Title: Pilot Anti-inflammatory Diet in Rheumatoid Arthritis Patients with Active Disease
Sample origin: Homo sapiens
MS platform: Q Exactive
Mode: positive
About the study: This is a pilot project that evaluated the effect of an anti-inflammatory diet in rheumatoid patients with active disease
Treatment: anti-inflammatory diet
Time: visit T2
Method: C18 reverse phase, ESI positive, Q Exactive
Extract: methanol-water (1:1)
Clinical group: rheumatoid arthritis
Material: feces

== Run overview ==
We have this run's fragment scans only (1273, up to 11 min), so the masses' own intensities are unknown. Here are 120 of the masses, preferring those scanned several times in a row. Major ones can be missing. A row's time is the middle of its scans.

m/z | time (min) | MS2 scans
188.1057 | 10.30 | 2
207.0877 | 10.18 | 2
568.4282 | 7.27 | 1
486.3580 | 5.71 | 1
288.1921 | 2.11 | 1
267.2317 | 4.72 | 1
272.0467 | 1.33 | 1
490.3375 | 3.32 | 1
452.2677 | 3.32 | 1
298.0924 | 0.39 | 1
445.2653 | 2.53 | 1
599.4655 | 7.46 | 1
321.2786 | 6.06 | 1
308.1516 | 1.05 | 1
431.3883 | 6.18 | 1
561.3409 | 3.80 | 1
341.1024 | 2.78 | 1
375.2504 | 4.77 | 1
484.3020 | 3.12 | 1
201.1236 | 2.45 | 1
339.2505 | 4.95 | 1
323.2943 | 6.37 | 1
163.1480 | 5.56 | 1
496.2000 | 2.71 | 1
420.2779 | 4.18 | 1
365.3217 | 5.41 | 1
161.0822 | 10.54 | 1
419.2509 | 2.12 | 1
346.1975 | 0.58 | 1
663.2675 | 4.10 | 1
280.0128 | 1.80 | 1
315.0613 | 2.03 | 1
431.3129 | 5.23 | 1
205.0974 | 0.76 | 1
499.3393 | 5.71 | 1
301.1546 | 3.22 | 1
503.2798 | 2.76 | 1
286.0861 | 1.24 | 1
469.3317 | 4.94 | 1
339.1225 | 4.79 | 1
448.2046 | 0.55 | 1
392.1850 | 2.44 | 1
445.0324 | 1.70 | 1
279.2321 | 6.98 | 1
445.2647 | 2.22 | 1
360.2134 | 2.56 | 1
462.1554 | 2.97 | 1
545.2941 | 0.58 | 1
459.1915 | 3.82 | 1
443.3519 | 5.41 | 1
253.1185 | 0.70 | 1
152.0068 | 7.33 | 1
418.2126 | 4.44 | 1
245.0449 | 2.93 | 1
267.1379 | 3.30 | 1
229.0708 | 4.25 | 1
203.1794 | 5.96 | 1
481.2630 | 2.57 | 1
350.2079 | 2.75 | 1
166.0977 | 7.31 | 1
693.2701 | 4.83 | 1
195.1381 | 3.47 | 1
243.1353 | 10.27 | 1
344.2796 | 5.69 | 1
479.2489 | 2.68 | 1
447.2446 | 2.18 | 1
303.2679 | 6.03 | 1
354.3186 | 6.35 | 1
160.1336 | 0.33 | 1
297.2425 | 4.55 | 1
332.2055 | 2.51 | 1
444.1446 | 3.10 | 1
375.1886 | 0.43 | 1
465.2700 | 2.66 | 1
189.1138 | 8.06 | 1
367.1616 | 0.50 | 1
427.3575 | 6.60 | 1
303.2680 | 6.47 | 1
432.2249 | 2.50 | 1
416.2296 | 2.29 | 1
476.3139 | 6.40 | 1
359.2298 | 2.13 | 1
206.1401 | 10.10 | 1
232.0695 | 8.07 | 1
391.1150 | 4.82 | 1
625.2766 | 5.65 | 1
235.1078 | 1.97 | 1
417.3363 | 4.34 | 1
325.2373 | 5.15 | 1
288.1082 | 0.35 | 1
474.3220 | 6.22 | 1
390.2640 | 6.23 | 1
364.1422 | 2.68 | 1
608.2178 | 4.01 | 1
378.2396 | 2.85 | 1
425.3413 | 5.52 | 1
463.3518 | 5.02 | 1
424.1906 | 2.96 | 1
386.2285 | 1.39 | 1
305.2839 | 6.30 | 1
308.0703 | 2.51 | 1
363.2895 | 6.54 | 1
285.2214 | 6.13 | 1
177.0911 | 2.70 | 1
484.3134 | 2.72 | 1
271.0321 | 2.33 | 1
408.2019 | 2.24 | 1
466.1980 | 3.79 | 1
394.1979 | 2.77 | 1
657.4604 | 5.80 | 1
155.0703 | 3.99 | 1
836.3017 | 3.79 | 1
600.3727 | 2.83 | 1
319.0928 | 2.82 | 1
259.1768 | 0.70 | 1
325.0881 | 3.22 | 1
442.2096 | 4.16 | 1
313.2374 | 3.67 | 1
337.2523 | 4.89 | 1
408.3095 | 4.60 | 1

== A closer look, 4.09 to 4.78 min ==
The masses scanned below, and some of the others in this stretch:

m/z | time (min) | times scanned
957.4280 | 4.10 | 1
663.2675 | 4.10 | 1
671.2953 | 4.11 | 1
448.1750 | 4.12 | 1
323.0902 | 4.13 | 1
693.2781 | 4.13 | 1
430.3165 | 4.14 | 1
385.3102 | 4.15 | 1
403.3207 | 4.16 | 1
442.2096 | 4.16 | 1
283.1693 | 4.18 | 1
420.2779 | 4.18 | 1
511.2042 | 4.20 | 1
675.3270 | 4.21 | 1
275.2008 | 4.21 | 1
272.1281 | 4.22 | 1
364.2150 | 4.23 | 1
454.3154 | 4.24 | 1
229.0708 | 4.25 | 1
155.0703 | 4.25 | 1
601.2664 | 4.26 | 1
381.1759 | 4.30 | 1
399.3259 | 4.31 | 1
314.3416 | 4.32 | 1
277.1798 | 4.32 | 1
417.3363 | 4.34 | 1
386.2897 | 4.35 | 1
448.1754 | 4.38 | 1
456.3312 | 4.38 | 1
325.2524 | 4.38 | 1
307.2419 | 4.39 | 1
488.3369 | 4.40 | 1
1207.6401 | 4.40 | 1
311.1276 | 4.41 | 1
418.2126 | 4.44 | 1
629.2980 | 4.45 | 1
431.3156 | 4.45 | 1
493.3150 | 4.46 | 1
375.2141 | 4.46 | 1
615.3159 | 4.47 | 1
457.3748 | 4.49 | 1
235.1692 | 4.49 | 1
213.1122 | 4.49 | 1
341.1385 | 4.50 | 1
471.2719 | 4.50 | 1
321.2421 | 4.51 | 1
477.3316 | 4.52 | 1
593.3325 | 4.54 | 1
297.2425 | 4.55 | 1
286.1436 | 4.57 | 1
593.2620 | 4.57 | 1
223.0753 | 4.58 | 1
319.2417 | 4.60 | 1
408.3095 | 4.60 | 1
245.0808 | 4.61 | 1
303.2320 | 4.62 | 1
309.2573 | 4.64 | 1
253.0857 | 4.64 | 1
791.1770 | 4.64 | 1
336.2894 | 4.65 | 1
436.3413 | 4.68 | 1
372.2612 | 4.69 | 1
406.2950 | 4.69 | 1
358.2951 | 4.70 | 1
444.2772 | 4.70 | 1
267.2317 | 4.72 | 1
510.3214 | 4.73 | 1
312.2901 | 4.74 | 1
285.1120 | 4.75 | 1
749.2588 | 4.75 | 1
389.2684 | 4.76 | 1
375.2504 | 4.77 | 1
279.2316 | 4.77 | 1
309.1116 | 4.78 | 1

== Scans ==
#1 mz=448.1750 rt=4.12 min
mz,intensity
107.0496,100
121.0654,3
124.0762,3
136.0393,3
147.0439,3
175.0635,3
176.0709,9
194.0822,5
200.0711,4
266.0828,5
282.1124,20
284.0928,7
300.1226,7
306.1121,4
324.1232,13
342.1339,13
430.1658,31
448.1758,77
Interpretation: Composition C26H26NO6+; not identified further.
Peak formulas, by exact mass:
107.0496 = C7H7O+
176.0709 = C10H10NO2+
194.0822 = C10H12NO3+
266.0828 = C16H12NO3+ (C10H14O3 lost)
282.1124 = C17H16NO3+ (C9H10O3 lost)
284.0928 = C16H14NO4+ (C10H12O2 lost)
300.1226 = C17H18NO4+ (C9H8O2 lost)
306.1121 = C19H16NO3+ (C7H10O3 lost)
324.1232 = C19H18NO4+ (C7H8O2 lost)
342.1339 = C19H20NO5+ (C7H6O lost)
430.1658 = C26H24NO5+ (H2O lost)
448.1758 = precursor

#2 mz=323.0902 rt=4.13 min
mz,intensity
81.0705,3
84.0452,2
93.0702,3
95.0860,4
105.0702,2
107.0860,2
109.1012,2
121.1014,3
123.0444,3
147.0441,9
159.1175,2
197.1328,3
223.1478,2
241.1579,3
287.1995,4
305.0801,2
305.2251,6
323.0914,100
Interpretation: Best ion formula, uncertain: C19H15O5+. This scan alone may not settle the call.

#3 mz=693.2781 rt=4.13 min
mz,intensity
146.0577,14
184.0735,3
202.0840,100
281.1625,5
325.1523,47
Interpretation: Ranked ion formulas (unconfirmed): C38H42N2NaO9+ 0.25.

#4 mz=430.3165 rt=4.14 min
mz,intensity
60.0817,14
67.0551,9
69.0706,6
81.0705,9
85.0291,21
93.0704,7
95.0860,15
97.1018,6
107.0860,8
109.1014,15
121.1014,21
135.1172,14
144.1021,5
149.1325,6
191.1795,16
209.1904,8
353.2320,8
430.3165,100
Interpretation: [M+H]+ of CAR 16:1;O2, C23H43NO6 (rule-based lipid annotation). The places of the oxygens and of any double bond are not determined.
Peak formulas, by exact mass:
60.0817 = C3H10N+
67.0551 = C5H7+
69.0706 = C5H9+
81.0705 = C6H9+
85.0291 = C4H5O2+
93.0704 = C7H9+
95.0860 = C7H11+
97.1018 = C7H13+
107.0860 = C8H11+
109.1014 = C8H13+
121.1014 = C9H13+
135.1172 = C10H15+
144.1021 = C7H14NO2+
149.1325 = C11H17+
191.1795 = C14H23+
209.1904 = C14H25O+
353.2320 = C20H33O5+
430.3165 = precursor

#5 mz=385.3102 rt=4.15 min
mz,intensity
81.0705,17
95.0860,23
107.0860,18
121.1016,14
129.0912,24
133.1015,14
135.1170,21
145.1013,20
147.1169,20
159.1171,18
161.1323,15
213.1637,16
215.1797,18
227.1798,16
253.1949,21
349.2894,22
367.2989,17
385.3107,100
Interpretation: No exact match. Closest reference: 24-oxocholesterol (LMST01010133), CC(C)C(=O)CCC(C)C1CCC2C3CC=C4CC(O)CCC4(C)C3CCC12C ([M+H-H2O]+ 383.3308), shifted by +1.9793 (+O -CH2). Ion formula C26H41O2+. Treat the relationship as a lead only.
Peak formulas, by exact mass:
81.0705 = C6H9+
95.0860 = C7H11+
107.0860 = C8H11+
121.1016 = C9H13+
129.0912 = C7H13O2+
133.1015 = C10H13+
135.1170 = C10H15+
145.1013 = C11H13+
147.1169 = C11H15+
159.1171 = C12H15+
161.1323 = C12H17+
213.1637 = C16H21+ (C10H20O2 lost)
215.1797 = C16H23+ (C10H18O2 lost)
253.1949 = C19H25+ (C7H16O2 lost)
367.2989 = C26H39O+ (H2O lost)
385.3107 = precursor

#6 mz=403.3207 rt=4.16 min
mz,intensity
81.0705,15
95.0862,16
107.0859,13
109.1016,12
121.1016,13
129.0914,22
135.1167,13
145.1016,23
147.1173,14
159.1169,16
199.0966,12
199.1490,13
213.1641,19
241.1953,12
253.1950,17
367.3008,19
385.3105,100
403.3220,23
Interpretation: Composition C26H43O3+; not identified further.
Peak formulas, by exact mass:
81.0705 = C6H9+
95.0862 = C7H11+
107.0859 = C8H11+
109.1016 = C8H13+
121.1016 = C9H13+
129.0914 = C7H13O2+
135.1167 = C10H15+
145.1016 = C11H13+
147.1173 = C11H15+
159.1169 = C12H15+
199.1490 = C15H19+
213.1641 = C16H21+ (C10H22O3 lost)
241.1953 = C18H25+ (C8H18O3 lost)
367.3008 = C26H39O+ (2 H2O lost)
385.3105 = C26H41O2+ (H2O lost)
403.3220 = precursor

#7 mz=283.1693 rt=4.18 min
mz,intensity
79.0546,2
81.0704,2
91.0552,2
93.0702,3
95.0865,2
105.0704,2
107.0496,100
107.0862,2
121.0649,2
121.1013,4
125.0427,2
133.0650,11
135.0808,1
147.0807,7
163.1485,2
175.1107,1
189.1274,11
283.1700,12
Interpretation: Composition C19H23O2+; not identified further.
Peak formulas, by exact mass:
107.0496 = C7H7O+ (C12H16O lost)
133.0650 = C9H9O+ (C10H14O lost)
147.0807 = C10H11O+ (C9H12O lost)
189.1274 = C13H17O+ (C6H6O lost)
283.1700 = precursor
Candidates for C19H24O3 [M+H-H2O]+, with the chance of each:
Centrolobol, Oc1ccc(CCCCC(O)CCc2ccc(O)cc2)cc1, p=0.10
not listed, p=0.90

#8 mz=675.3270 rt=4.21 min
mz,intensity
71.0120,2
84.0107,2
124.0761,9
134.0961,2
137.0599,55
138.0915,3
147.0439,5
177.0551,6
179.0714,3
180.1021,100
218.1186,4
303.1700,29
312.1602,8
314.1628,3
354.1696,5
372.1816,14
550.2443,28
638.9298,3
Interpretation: Ranked ion formulas (unconfirmed): C38H47N2O9+ 0.16. Low-mass fragments fit 124.0761 C7H10NO+.

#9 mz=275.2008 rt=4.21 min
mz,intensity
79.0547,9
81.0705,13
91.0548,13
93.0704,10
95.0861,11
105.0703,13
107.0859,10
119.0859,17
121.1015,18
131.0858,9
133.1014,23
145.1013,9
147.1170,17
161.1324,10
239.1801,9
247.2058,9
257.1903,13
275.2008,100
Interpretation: Composition C18H27O2+; not identified further. Likely class: Fatty Acyls.
Peak formulas, by exact mass:
79.0547 = C6H7+ (C12H20O2 lost)
81.0705 = C6H9+ (C12H18O2 lost)
91.0548 = C7H7+ (C11H20O2 lost)
93.0704 = C7H9+ (C11H18O2 lost)
95.0861 = C7H11+ (C11H16O2 lost)
105.0703 = C8H9+ (C10H18O2 lost)
107.0859 = C8H11+ (C10H16O2 lost)
119.0859 = C9H11+ (C9H16O2 lost)
121.1015 = C9H13+ (C9H14O2 lost)
131.0858 = C10H11+ (C8H16O2 lost)
133.1014 = C10H13+ (C8H14O2 lost)
145.1013 = C11H13+ (C7H14O2 lost)
147.1170 = C11H15+ (C7H12O2 lost)
161.1324 = C12H17+ (C6H10O2 lost)
239.1801 = C18H23+ (2 H2O lost)
247.2058 = C17H27O+ (CO lost)
257.1903 = C18H25O+ (H2O lost)
275.2008 = precursor

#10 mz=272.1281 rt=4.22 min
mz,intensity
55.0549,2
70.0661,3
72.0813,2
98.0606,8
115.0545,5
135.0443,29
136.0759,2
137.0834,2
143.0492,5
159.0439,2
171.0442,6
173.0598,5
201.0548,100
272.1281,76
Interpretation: Formula C16H17NO3, ion [M+H]+. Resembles Piperyline (O=C(C=CC=Cc1ccc2c(c1)OCO2)N1CCCC1) but not peak for peak; possibly an isomer. (Organoheterocyclic compounds > Benzodioxoles).
Peak formulas, by exact mass:
98.0606 = C5H8NO+ (C11H10O2 lost)
115.0545 = C9H7+ (C7H11NO3 lost)
135.0443 = C8H7O2+ (C8H11NO lost)
136.0759 = C8H10NO+ (C8H8O2 lost)
143.0492 = C10H7O+ (C6H11NO2 lost)
159.0439 = C10H7O2+ (C6H11NO lost)
171.0442 = C11H7O2+ (C5H11NO lost)
173.0598 = C11H9O2+ (C5H9NO lost)
201.0548 = C12H9O3+ (C4H9N lost)
272.1281 = precursor

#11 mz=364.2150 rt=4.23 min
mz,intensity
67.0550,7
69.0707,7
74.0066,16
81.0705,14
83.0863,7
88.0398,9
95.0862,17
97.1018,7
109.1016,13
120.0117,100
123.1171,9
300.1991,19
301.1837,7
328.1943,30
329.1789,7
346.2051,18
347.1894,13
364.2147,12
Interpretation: Ion C17H34NO5S+, likely [M+H]+ of C17H33NO5S; structure open. Likely class: Carboxylic acids and derivatives.
Peak formulas, by exact mass:
67.0550 = C5H7+
69.0707 = C5H9+
74.0066 = C2H4NS+
81.0705 = C6H9+
83.0863 = C6H11+
88.0398 = C3H6NO2+
95.0862 = C7H11+
97.1018 = C7H13+
109.1016 = C8H13+
120.0117 = C3H6NO2S+
123.1171 = C9H15+
300.1991 = C16H30NO2S+ (CH2O2 + H2O lost)
301.1837 = C16H29O3S+ (CH5NO2 lost)
328.1943 = C17H30NO3S+ (2 H2O lost)
329.1789 = C17H29O4S+ (H2O + NH3 lost)
346.2051 = C17H32NO4S+ (H2O lost)
347.1894 = C17H31O5S+ (NH3 lost)
364.2147 = precursor
Candidates for C17H33NO5S [M+H]+, with the chance of each:
CCCCCCCCCCCC(O)C(SCC(N)C(=O)O)C(=O)O (in silico), p=0.14
CCCCCCCCCCCC(SCC(N)C(=O)O)C(O)C(=O)O (in silico), p=0.03
not listed, p=0.83

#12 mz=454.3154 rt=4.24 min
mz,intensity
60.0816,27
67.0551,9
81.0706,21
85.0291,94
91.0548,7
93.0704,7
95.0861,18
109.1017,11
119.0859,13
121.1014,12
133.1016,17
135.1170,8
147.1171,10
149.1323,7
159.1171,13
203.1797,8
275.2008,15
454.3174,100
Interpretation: [M+H]+ of CAR 18:3;O2, C25H43NO6 (rule-based lipid annotation).
Peak formulas, by exact mass:
60.0816 = C3H10N+
67.0551 = C5H7+
81.0706 = C6H9+
85.0291 = C4H5O2+
91.0548 = C7H7+
93.0704 = C7H9+
95.0861 = C7H11+
109.1017 = C8H13+
119.0859 = C9H11+
121.1014 = C9H13+
133.1016 = C10H13+
135.1170 = C10H15+
147.1171 = C11H15+
149.1323 = C11H17+
159.1171 = C12H15+
203.1797 = C15H23+
275.2008 = C18H27O2+ (C7H17NO4 lost)
454.3174 = precursor

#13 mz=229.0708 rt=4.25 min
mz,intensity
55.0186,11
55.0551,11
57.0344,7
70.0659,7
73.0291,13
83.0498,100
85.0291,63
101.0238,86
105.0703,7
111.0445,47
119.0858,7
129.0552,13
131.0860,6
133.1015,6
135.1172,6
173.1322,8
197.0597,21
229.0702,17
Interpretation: Composition C10H13O6+; not identified further.
Peak formulas, by exact mass:
55.0186 = C3H3O+ (C7H10O5 lost)
55.0551 = C4H7+ (C6H6O6 lost)
57.0344 = C3H5O+ (C7H8O5 lost)
73.0291 = C3H5O2+ (C7H8O4 lost)
83.0498 = C5H7O+ (C5H6O5 lost)
85.0291 = C4H5O2+ (C6H8O4 lost)
101.0238 = C4H5O3+ (C6H8O3 lost)
105.0703 = C8H9+ (C2H4O6 lost)
111.0445 = C6H7O2+ (C4H6O4 lost)
129.0552 = C6H9O3+ (C4H4O3 lost)
229.0702 = precursor

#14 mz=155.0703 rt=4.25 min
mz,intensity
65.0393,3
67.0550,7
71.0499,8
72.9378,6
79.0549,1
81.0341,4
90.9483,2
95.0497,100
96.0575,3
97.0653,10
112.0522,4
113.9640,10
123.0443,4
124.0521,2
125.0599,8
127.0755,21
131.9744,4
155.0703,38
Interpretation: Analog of 3,4-Dimethoxy-5-hydroxybenzaldehyde (COc1cc(C=O)cc(O)c1OC); mass difference -27.9949, -CO. That gives C8H10O3 ([M+H]+). The formula is firmer than the structure.
Peak formulas, by exact mass:
65.0393 = C5H5+ (C3H6O3 lost)
67.0550 = C5H7+ (C3H4O3 lost)
95.0497 = C6H7O+ (C2H4O2 lost)
123.0443 = C7H7O2+ (CH4O lost)
127.0755 = C7H11O2+ (CO lost)
155.0703 = precursor

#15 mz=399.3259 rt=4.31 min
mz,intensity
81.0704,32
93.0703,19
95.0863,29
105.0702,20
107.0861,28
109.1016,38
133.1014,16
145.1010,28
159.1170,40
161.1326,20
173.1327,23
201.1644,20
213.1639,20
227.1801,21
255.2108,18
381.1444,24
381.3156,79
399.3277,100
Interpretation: Composition C27H43O2+; not identified further. Likely class: Steroids and steroid derivatives.
Peak formulas, by exact mass:
81.0704 = C6H9+
93.0703 = C7H9+
95.0863 = C7H11+
105.0702 = C8H9+
107.0861 = C8H11+
109.1016 = C8H13+
133.1014 = C10H13+
145.1010 = C11H13+
159.1170 = C12H15+
161.1326 = C12H17+
173.1327 = C13H17+
201.1644 = C15H21+ (C12H22O2 lost)
213.1639 = C16H21+ (C11H22O2 lost)
227.1801 = C17H23+ (C10H20O2 lost)
255.2108 = C19H27+ (C8H16O2 lost)
381.3156 = C27H41O+ (H2O lost)
399.3277 = precursor

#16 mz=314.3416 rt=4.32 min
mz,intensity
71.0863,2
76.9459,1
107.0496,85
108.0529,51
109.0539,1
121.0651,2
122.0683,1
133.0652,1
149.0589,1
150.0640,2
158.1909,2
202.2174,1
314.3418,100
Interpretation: Best ion formula, uncertain: C20H44NO+.

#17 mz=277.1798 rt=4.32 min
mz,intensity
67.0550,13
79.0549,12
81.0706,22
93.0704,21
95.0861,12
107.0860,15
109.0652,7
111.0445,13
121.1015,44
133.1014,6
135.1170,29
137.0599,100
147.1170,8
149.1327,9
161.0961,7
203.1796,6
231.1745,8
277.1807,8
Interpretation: Composition C17H25O3+; not identified further.
Peak formulas, by exact mass:
67.0550 = C5H7+
79.0549 = C6H7+ (C11H18O3 lost)
81.0706 = C6H9+ (C11H16O3 lost)
93.0704 = C7H9+ (C10H16O3 lost)
95.0861 = C7H11+ (C10H14O3 lost)
107.0860 = C8H11+ (C9H14O3 lost)
109.0652 = C7H9O+ (C10H16O2 lost)
111.0445 = C6H7O2+ (C11H18O lost)
121.1015 = C9H13+ (C8H12O3 lost)
133.1014 = C10H13+ (C7H12O3 lost)
135.1170 = C10H15+ (C7H10O3 lost)
137.0599 = C8H9O2+ (C9H16O lost)
147.1170 = C11H15+ (C6H10O3 lost)
149.1327 = C11H17+ (C6H8O3 lost)
161.0961 = C11H13O+ (C6H12O2 lost)
203.1796 = C15H23+ (C2H2O3 lost)
231.1745 = C16H23O+ (CH2O2 lost)
277.1807 = precursor

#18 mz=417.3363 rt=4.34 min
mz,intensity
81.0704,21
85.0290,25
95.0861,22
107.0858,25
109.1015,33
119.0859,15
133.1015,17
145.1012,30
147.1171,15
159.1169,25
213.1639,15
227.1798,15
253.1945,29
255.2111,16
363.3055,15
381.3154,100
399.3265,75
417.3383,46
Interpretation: Composition C27H45O3+; not identified further.
Peak formulas, by exact mass:
81.0704 = C6H9+
85.0290 = C4H5O2+
95.0861 = C7H11+
107.0858 = C8H11+
109.1015 = C8H13+
119.0859 = C9H11+
133.1015 = C10H13+
145.1012 = C11H13+
147.1171 = C11H15+
159.1169 = C12H15+
213.1639 = C16H21+
227.1798 = C17H23+ (C10H22O3 lost)
255.2111 = C19H27+ (C8H18O3 lost)
363.3055 = C27H39+ (3 H2O lost)
381.3154 = C27H41O+ (2 H2O lost)
399.3265 = C27H43O2+ (H2O lost)
417.3383 = precursor

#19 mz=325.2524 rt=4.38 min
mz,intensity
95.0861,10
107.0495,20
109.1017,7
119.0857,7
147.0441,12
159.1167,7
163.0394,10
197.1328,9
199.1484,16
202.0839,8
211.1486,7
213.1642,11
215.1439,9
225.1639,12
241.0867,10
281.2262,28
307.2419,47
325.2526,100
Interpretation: Composition C23H33O+; not identified further.
Peak formulas, by exact mass:
95.0861 = C7H11+
107.0495 = C7H7O+
109.1017 = C8H13+
119.0857 = C9H11+
159.1167 = C12H15+ (C11H18O lost)
197.1328 = C15H17+ (C8H16O lost)
199.1484 = C15H19+ (C8H14O lost)
211.1486 = C16H19+ (C7H14O lost)
213.1642 = C16H21+ (C7H12O lost)
215.1439 = C15H19O+ (C8H14 lost)
225.1639 = C17H21+ (C6H12O lost)
281.2262 = C21H29+ (C2H4O lost)
307.2419 = C23H31+ (H2O lost)
325.2526 = precursor

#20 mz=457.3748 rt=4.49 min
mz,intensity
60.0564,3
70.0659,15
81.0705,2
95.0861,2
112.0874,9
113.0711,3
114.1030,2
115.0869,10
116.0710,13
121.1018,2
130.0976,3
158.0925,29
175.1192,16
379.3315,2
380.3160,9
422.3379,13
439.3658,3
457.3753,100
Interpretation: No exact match. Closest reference: 3-hydroxyhexadecanoyl arginine, CCCCCCCCCCCCCC(O)CC(=O)NC(CCCNC(=N)N)C(=O)O ([M+H]+ 429.3435), shifted by +28.0313 (+C2H4). So [M+H]+ of C24H48N4O4. Most simply C2H4 more (chain two carbons longer, or two methyls), position undetermined. The link is tentative.
Peak formulas, by exact mass:
70.0659 = C4H8N+
112.0874 = C5H10N3+
113.0711 = C5H9N2O+
114.1030 = C5H12N3+
115.0869 = C5H11N2O+
116.0710 = C5H10NO2+
121.1018 = C9H13+
130.0976 = C5H12N3O+
158.0925 = C6H12N3O2+
175.1192 = C6H15N4O2+
379.3315 = C23H43N2O2+ (CH6N2O2 lost)
380.3160 = C23H42NO3+ (CH7N3O lost)
422.3379 = C24H44N3O3+ (H2O + NH3 lost)
439.3658 = C24H47N4O3+ (H2O lost)
457.3753 = precursor

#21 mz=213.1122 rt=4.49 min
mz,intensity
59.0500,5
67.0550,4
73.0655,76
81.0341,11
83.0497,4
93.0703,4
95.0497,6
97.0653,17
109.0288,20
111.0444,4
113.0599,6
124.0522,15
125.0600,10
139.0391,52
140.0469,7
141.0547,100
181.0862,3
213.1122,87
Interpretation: Composition C11H17O4+; not identified further.
Peak formulas, by exact mass:
59.0500 = C3H7O+ (C8H10O3 lost)
67.0550 = C5H7+ (C6H10O4 lost)
73.0655 = C4H9O+ (C7H8O3 lost)
81.0341 = C5H5O+ (C6H12O3 lost)
93.0703 = C7H9+ (C4H8O4 lost)
95.0497 = C6H7O+ (C5H10O3 lost)
97.0653 = C6H9O+ (C5H8O3 lost)
109.0288 = C6H5O2+ (C5H12O2 lost)
111.0444 = C6H7O2+ (C5H10O2 lost)
113.0599 = C6H9O2+ (C5H8O2 lost)
124.0522 = C7H8O2+•
125.0600 = C7H9O2+ (C4H8O2 lost)
139.0391 = C7H7O3+ (C4H10O lost)
141.0547 = C7H9O3+ (C4H8O lost)
213.1122 = precursor

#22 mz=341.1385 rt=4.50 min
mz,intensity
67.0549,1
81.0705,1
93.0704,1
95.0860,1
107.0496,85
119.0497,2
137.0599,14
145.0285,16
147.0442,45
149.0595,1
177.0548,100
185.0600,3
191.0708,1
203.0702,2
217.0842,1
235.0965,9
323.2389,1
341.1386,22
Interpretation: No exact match. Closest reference: 2-(2,3-dimethoxyphenyl)-3,4-dihydro-2H-1-benzopyran-4-one, COc1cccc(C2CC(=O)c3ccccc3O2)c1OC ([M+H]+ 285.1121), shifted by +56.0262 (+C3H4O). That gives C20H20O5 ([M+H]+). The formula is firmer than the structure.
Peak formulas, by exact mass:
107.0496 = C7H7O+
119.0497 = C8H7O+
137.0599 = C8H9O2+
147.0442 = C9H7O2+ (C11H14O3 lost)
149.0595 = C9H9O2+ (C11H12O3 lost)
177.0548 = C10H9O3+ (C10H12O2 lost)
191.0708 = C11H11O3+ (C9H10O2 lost)
203.0702 = C12H11O3+ (C8H10O2 lost)
341.1386 = precursor

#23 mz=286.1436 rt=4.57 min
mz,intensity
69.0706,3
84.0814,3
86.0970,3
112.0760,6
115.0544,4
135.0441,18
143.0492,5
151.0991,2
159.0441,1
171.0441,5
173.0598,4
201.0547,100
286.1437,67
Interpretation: [M+H]+, C17H19NO3, O=C(C=CC=Cc1ccc2c(c1)OCO2)N1CCCCC1, Piperine [level 2].
Peak formulas, by exact mass:
69.0706 = C5H9+
84.0814 = C5H10N+ tetrahydropyridinium (piperidine type)
86.0970 = C5H12N+ (*N1CCCCC1)
112.0760 = C6H10NO+ (*C(=O)N1CCCCC1)
115.0544 = C9H7+ (C8H13NO3 lost)
135.0441 = C8H7O2+ (C9H13NO lost)
143.0492 = C10H7O+ (C7H13NO2 lost)
159.0441 = C10H7O2+ (C7H13NO lost)
171.0441 = C11H7O2+ (C6H13NO lost)
173.0598 = C11H9O2+ (*C=CC=Cc1ccc2c(c1)OCO2)
201.0547 = C12H9O3+ (*C(=O)C=CC=Cc1ccc2c(c1)OCO2)
286.1437 = precursor

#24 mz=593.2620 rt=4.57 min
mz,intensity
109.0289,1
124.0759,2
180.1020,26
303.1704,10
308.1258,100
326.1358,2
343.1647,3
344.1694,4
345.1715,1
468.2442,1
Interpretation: Elutes with scan 23, and together they fit one molecule, C17H19NO3, as [M+H]+ there and [2M+Na]+ here. [2M+Na]+ of C17H19NO3, probably Piperine, O=C(C=CC=Cc1ccc2c(c1)OCO2)N1CCCCC1. Likely class: Benzodioxoles. This ion alone may not settle the call.
Peak formulas, by exact mass:
180.1020 = C10H14NO2+
303.1704 = C17H23N2O3+
308.1258 = C17H19NNaO3+

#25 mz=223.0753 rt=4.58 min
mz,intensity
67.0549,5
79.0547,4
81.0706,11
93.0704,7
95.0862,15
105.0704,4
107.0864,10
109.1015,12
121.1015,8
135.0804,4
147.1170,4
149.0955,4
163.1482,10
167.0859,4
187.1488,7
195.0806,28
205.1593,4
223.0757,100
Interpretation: Best ion formula, uncertain: C15H11O2+.

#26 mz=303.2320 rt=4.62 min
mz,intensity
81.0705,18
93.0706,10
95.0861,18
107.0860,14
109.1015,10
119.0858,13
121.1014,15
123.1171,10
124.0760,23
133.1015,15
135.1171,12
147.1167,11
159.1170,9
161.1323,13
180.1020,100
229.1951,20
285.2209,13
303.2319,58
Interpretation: Composition C20H31O2+; not identified further.
Peak formulas, by exact mass:
81.0705 = C6H9+
93.0706 = C7H9+
95.0861 = C7H11+
107.0860 = C8H11+ (C12H20O2 lost)
109.1015 = C8H13+ (C12H18O2 lost)
119.0858 = C9H11+ (C11H20O2 lost)
121.1014 = C9H13+ (C11H18O2 lost)
123.1171 = C9H15+ (C11H16O2 lost)
133.1015 = C10H13+ (C10H18O2 lost)
135.1171 = C10H15+ (C10H16O2 lost)
147.1167 = C11H15+ (C9H16O2 lost)
159.1170 = C12H15+ (C8H16O2 lost)
161.1323 = C12H17+ (C8H14O2 lost)
229.1951 = C17H25+ (C3H6O2 lost)
285.2209 = C20H29O+ (H2O lost)
303.2319 = precursor

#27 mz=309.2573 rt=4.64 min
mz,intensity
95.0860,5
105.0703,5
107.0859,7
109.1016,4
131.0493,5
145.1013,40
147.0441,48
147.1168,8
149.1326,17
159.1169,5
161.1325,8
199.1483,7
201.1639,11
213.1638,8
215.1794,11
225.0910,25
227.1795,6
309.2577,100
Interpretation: Composition C23H33+; not identified further. May be an in-source fragment.
Peak formulas, by exact mass:
95.0860 = C7H11+
105.0703 = C8H9+
107.0859 = C8H11+
109.1016 = C8H13+
145.1013 = C11H13+ (C12H20 lost)
147.1168 = C11H15+ (C12H18 lost)
149.1326 = C11H17+ (C12H16 lost)
159.1169 = C12H15+ (C11H18 lost)
161.1325 = C12H17+ (C11H16 lost)
199.1483 = C15H19+ (C8H14 lost)
201.1639 = C15H21+ (C8H12 lost)
213.1638 = C16H21+ (C7H12 lost)
215.1794 = C16H23+ (C7H10 lost)
227.1795 = C17H23+ (C6H10 lost)
309.2577 = precursor

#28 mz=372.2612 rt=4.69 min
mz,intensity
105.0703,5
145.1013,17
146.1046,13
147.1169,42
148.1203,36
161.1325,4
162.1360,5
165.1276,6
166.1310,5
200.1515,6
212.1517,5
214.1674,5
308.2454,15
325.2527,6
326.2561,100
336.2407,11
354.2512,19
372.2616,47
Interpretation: Best ion formula, uncertain: C24H35O3+. What was isolated is the M+1 isotope of that ion.

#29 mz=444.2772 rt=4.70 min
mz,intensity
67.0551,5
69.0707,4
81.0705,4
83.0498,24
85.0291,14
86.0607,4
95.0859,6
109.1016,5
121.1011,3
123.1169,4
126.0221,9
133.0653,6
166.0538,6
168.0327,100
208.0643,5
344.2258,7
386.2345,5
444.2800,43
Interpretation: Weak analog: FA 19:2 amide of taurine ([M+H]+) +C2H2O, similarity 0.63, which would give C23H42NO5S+. Ranked ion formulas (unconfirmed): C23H42NO5S+ 0.44. Low-mass fragments fit 95.0859 C7H11+, 85.0291 C4H5O2+, 83.0498 C5H7O+.

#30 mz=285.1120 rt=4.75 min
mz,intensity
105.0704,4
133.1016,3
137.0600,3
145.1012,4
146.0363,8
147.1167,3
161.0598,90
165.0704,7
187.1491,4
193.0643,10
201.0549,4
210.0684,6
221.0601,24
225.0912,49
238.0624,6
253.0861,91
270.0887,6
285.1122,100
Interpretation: [M+H-H2O]+ of C17H18O5; a weak lead is guaiacyl chalcone, COc1cc(C=CC(O)c2ccc(O)c(OC)c2)ccc1O or something close to it.
Peak formulas, by exact mass:
105.0704 = C8H9+ (C9H8O4 lost)
145.1012 = C11H13+ (C6H4O4 lost)
161.0598 = C10H9O2+ (C7H8O2 lost)
165.0704 = C13H9+ (C4H8O4 lost)
193.0643 = C14H9O+ (C3H8O3 lost)
201.0549 = C12H9O3+ (C5H8O lost)
221.0601 = C15H9O2+
225.0912 = C15H13O2+ (C2H4O2 lost)
253.0861 = C16H13O3+ (CH4O lost)
285.1122 = precursor
Candidates, with the chance of each:
guaiacyl chalcone, COc1cc(C=CC(O)c2ccc(O)c(OC)c2)ccc1O as [M+H-H2O]+, p=0.39
COc1cc(C=C=Cc2ccc(O)c(OC)c2)ccc1O as [M+H]+, p=0.04
not listed, p=0.57

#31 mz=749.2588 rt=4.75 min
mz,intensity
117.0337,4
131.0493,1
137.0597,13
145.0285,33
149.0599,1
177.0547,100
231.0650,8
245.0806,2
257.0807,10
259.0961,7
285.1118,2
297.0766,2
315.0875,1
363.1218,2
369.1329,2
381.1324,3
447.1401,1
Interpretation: Best ion formula, uncertain: C43H41O12+.
Peak formulas, by exact mass:
117.0337 = C8H5O+
137.0597 = C8H9O2+
145.0285 = C9H5O2+
177.0547 = C10H9O3+
231.0650 = C13H11O4+
257.0807 = C15H13O4+
259.0961 = C15H15O4+

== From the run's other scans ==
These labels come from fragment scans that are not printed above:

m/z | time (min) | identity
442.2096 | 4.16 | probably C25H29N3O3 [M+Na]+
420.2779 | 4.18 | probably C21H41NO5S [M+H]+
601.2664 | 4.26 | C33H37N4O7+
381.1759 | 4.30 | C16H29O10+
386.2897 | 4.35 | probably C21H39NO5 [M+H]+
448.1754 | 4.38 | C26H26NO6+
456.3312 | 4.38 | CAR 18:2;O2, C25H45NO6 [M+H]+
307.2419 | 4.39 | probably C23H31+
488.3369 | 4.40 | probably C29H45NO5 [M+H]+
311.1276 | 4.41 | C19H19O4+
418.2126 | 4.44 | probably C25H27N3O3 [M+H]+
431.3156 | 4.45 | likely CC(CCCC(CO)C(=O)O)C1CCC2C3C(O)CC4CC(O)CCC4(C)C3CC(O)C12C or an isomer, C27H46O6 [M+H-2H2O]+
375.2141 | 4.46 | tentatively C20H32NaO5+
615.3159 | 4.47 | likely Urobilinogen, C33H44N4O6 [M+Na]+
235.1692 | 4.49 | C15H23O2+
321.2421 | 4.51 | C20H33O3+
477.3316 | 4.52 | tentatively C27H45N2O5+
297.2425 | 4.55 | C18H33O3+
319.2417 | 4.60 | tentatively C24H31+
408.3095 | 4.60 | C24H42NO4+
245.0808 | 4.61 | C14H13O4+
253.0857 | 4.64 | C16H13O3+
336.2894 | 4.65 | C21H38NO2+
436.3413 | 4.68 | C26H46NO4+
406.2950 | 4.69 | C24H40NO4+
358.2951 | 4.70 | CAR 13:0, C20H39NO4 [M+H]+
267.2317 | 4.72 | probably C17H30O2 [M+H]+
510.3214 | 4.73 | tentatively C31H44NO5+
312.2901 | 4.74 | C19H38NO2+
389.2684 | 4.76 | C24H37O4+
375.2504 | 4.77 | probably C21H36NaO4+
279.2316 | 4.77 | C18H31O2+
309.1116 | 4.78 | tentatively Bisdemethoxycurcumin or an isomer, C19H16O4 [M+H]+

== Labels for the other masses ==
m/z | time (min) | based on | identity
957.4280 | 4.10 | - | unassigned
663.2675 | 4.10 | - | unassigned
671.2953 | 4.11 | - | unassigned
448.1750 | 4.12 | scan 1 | C26H26NO6+
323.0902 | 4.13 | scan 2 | tentatively C19H15O5+
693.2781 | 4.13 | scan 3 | unassigned
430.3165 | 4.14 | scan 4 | CAR 16:1;O2, C23H43NO6 [M+H]+
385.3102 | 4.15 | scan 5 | C26H41O2+
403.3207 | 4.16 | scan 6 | C26H43O3+
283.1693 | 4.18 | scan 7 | C19H23O2+
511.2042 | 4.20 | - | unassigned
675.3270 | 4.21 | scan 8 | unassigned
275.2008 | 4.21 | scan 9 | C18H27O2+
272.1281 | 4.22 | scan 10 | tentatively Piperyline or an isomer, C16H17NO3 [M+H]+
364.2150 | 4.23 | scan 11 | probably C17H33NO5S [M+H]+
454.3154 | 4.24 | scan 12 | CAR 18:3;O2, C25H43NO6 [M+H]+
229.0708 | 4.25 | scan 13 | C10H13O6+
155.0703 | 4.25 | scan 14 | probably C8H10O3 [M+H]+
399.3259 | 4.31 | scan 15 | C27H43O2+
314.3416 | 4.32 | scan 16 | tentatively C20H44NO+
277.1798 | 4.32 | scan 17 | C17H25O3+
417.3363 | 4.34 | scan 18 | C27H45O3+
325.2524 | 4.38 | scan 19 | C23H33O+
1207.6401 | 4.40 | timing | probably [2M+Na]+ of the molecule that gives 615.3159 (likely Urobilinogen)
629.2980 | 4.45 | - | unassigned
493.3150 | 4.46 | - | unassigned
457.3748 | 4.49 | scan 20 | probably C24H48N4O4 [M+H]+
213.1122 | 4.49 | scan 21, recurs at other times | C11H17O4+ (perhaps background, or a peak's tail)
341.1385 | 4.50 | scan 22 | probably C20H20O5 [M+H]+
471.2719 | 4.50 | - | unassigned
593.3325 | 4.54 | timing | probably [M+H]+ of the molecule that gives 615.3159 (likely Urobilinogen)
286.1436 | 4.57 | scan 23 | putatively Piperine, C17H19NO3 [M+H]+
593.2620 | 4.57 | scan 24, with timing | probably [2M+Na]+ of the molecule that gives 286.1436 (putatively Piperine)
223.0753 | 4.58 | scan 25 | tentatively C15H11O2+
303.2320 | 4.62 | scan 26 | C20H31O2+
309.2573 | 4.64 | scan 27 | probably C23H33+
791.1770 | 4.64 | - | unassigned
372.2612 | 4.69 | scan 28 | perhaps an isotope peak of C24H35O3+
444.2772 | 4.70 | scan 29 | unassigned
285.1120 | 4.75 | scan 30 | tentatively guaiacyl chalcone or an isomer, C17H18O5 [M+H-H2O]+
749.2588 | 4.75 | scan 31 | tentatively C43H41O12+

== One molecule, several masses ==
- At 4.47 min, 3 masses probably come from one molecule, likely Urobilinogen (C33H44N4O6): 615.3159 [M+Na]+, 593.3325 [M+H]+ and 1207.6401 [2M+Na]+.
- At 4.57 min, 2 masses probably come from one molecule, putatively Piperine (C17H19NO3): 286.1436 [M+H]+ and 593.2620 [2M+Na]+.